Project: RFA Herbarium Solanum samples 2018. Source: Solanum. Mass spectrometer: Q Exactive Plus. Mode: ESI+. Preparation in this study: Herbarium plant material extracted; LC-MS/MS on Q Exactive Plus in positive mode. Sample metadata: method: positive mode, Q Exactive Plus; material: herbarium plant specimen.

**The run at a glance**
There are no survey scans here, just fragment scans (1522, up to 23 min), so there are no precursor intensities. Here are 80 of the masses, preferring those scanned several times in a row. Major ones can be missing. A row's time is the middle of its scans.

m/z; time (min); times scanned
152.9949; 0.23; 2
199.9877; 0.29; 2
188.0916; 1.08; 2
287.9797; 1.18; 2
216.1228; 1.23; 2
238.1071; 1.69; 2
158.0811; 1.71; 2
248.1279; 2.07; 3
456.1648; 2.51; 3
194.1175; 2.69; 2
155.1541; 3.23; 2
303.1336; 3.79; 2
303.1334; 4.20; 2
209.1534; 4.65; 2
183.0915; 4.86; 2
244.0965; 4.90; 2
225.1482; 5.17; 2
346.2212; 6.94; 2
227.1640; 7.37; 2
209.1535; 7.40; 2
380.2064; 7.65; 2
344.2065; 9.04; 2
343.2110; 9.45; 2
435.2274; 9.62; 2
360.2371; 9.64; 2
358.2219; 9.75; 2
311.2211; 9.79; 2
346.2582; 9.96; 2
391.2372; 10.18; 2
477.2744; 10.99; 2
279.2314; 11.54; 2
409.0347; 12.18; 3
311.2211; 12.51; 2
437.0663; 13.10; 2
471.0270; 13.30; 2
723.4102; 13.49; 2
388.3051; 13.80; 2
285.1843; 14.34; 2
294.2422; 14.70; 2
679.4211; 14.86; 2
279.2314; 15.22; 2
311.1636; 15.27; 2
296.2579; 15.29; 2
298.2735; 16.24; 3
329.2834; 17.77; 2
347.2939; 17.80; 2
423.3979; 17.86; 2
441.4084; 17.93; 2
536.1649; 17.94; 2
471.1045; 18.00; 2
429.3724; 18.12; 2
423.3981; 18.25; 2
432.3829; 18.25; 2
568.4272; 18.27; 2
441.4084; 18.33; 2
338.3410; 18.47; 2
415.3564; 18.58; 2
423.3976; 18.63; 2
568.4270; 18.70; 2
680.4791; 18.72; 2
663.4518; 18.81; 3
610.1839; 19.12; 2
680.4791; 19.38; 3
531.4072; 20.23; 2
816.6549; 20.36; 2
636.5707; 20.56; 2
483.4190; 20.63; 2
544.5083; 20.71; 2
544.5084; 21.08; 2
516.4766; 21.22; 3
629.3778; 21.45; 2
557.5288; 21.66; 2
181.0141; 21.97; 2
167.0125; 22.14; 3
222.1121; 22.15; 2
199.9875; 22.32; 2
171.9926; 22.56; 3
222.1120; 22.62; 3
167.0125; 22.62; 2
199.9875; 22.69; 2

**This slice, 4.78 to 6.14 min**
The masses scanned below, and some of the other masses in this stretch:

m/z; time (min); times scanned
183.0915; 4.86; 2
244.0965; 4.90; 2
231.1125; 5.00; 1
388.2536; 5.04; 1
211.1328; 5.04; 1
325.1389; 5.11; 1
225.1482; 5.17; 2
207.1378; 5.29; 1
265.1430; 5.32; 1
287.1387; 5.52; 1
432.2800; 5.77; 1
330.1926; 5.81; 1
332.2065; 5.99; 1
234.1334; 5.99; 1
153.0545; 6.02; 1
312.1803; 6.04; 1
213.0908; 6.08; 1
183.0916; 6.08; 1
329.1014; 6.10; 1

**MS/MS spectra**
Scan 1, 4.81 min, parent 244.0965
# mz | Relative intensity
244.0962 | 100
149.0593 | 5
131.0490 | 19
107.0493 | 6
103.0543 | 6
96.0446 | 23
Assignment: Peaks explained: 149.0593 C9H9O2+, 131.0490 C9H7O+, 107.0493 C7H7O+, 103.0543 C8H7+, 96.0446 C5H6NO+. Ion formula C14H14NO3+; adduct and structure open. Confidence 0.94. Class: Phenylpropanoic acids.

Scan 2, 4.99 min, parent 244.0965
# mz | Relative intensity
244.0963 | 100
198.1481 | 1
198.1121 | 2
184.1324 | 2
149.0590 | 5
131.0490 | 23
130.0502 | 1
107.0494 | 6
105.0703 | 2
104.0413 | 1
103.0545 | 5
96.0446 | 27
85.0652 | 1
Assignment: Assigned ions: 131.0490 C9H7O+, 107.0494 C7H7O+, 96.0446 C5H6NO+. Ion formula C14H14NO3+; adduct and structure open. Confidence 0.94.

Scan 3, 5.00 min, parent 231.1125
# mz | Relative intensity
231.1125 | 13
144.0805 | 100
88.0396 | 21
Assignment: Likely formula C13H14N2O2 ([M+H]+, ion C13H15N2O2+). Confidence 0.93.

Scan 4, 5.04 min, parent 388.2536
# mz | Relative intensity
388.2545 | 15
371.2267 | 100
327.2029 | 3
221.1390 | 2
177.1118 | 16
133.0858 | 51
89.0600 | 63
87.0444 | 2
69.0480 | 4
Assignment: C16H34O9, seen as [M+NH4]+; assigned to Octaethylene glycol, OCCOCCOCCOCCOCCOCCOCCOCCO. Confidence 0.92.
Candidates for C16H34O9 [M+NH4]+, with the chance of each:
  92% Octaethylene glycol, OCCOCCOCCOCCOCCOCCOCCOCCO
  8% not listed

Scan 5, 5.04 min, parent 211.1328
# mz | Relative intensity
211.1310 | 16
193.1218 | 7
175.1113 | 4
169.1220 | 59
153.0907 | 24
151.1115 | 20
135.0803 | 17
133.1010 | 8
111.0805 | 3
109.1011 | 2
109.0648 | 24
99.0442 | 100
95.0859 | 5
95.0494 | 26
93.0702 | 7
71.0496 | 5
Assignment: Ion formula C12H19O3+; adduct and structure open. Confidence 1.00.

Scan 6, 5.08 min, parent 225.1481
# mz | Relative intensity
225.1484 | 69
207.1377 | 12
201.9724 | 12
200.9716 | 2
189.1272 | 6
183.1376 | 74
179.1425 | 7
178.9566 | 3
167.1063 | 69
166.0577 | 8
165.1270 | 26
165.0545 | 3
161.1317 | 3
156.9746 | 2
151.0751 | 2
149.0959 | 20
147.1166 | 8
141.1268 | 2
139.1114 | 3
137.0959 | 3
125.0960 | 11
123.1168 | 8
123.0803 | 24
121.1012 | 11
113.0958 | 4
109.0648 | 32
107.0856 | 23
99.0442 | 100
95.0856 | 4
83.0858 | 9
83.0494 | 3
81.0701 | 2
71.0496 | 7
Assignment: Ion formula C13H21O3+; adduct and structure open. Confidence 1.00.

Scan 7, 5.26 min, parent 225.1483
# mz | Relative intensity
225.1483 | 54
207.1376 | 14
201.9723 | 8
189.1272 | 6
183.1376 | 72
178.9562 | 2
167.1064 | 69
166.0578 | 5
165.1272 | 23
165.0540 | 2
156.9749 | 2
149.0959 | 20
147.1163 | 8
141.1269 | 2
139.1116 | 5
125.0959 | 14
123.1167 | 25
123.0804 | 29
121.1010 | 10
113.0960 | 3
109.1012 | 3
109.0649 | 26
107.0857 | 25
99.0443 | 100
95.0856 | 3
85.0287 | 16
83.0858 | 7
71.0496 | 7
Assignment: Ion formula C13H21O3+; adduct and structure open. Confidence 1.00.

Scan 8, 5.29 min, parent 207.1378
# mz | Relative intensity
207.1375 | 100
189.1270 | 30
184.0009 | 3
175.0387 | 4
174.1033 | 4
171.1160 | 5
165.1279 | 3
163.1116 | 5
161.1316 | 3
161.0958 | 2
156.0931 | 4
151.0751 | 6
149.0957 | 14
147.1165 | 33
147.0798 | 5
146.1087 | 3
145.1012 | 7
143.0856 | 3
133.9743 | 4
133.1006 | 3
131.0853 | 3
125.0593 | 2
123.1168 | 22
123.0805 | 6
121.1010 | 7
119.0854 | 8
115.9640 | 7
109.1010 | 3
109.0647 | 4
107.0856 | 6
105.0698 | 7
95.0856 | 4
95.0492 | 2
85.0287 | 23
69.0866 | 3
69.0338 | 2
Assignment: Ion formula C13H19O2+; adduct and structure open. Confidence 1.00.

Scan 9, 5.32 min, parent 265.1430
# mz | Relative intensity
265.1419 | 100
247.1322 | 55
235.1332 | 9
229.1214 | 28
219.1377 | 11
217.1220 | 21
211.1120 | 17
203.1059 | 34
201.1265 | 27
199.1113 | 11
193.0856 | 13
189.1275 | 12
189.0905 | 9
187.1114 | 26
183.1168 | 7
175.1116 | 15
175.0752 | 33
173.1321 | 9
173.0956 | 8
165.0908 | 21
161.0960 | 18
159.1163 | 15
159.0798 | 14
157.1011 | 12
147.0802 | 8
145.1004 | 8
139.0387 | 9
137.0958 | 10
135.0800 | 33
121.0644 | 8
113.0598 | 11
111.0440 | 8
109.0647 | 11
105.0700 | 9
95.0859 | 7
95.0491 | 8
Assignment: Fragment formulas: 247.1322 C15H19O3+, 203.1059 C13H15O2+, 135.0800 C9H11O+. Likely formula C15H20O4 ([M+H]+, ion C15H21O4+). Confidence 0.82.

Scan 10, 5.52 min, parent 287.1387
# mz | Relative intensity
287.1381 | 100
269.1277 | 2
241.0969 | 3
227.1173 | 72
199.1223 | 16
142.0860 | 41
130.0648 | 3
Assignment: Likely formula C16H18N2O3 ([M+H]+, ion C16H19N2O3+). Confidence 0.98.

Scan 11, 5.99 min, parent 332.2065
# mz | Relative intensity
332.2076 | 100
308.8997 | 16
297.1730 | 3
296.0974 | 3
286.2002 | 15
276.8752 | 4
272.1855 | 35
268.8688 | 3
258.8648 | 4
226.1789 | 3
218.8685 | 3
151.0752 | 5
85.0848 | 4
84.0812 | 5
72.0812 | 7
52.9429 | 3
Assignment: Likely formula C16H29NO6 ([M+H]+, ion C16H30NO6+). Confidence 0.93.
Candidates for C16H29NO6 [M+H]+, with the chance of each:
  14% 2-(1-carboxyundecylamino)butanedioic acid, CCCCCCCCCCC(NC(CC(=O)O)C(=O)O)C(=O)O
  86% not listed

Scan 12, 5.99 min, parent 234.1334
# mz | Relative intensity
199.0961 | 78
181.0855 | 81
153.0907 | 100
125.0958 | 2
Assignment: Assigned ions: 199.0961 C10H15O4+, 181.0855 C10H13O3+, 153.0907 C9H13O2+. Likely formula C10H16O5 ([M+NH4]+, ion C10H20NO5+). Confidence 0.98.

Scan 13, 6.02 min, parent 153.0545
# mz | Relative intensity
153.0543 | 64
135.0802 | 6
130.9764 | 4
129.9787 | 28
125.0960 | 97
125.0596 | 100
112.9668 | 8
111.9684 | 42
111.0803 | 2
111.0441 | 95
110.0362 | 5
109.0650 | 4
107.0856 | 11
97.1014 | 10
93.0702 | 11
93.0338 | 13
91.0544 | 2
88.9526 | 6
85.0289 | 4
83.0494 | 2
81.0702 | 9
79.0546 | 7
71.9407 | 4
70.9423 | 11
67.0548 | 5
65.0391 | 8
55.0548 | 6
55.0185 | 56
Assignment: Likely formula C8H8O3 ([M+H]+, ion C8H9O3+). Confidence 0.91.
Candidates for C8H8O3 [M+H]+, with the chance of each:
  10% Vanillin, COc1cc(C=O)ccc1O
  6% (5-ethenylfuran-2-yl) acetate, C=Cc1ccc(OC(C)=O)o1
  5% Ortho-Vanillin, COc1cccc(C=O)c1O
  79% not listed

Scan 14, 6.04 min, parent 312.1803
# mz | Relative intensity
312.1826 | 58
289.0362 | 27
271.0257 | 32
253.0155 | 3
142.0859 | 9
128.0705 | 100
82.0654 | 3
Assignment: By mass alone: 142.0859 C7H12NO2+, 128.0705 C6H10NO2+.

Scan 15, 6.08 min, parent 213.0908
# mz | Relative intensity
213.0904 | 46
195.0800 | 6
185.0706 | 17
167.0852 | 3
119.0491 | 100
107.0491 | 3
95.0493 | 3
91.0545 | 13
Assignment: Peaks explained: 195.0800 C14H11O+, 119.0491 C8H7O+, 91.0545 C7H7+. Ion formula C14H13O2+; adduct and structure open. Confidence 1.00.

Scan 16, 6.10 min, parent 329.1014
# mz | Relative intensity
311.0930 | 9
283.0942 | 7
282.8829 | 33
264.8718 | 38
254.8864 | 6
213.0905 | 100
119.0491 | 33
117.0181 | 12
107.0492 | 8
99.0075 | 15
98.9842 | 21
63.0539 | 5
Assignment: Assigned ions: 213.0905 C14H13O2+, 119.0491 C8H7O+. Tentative composition C18H17O6+. Confidence 0.78.

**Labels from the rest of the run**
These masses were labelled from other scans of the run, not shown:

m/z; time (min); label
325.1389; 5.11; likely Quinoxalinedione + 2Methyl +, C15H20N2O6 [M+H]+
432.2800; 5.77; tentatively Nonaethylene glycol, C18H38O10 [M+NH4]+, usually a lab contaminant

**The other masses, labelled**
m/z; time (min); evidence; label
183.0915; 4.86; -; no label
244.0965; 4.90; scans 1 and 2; C14H14NO3+
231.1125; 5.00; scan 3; probably C13H14N2O2 [M+H]+
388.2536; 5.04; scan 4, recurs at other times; Octaethylene glycol, C16H34O9 [M+NH4]+, usually a lab contaminant (perhaps background, or a peak's tail)
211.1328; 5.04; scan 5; C12H19O3+
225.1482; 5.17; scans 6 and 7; C13H21O3+
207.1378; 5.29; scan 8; C13H19O2+
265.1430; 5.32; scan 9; probably C15H20O4 [M+H]+
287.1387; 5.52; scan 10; probably C16H18N2O3 [M+H]+
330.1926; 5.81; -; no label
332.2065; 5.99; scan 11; probably C16H29NO6 [M+H]+
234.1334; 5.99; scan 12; probably C10H16O5 [M+NH4]+
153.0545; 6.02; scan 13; probably C8H8O3 [M+H]+
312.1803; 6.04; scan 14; no label
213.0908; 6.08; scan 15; C14H13O2+
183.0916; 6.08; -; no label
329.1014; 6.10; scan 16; tentatively C18H17O6+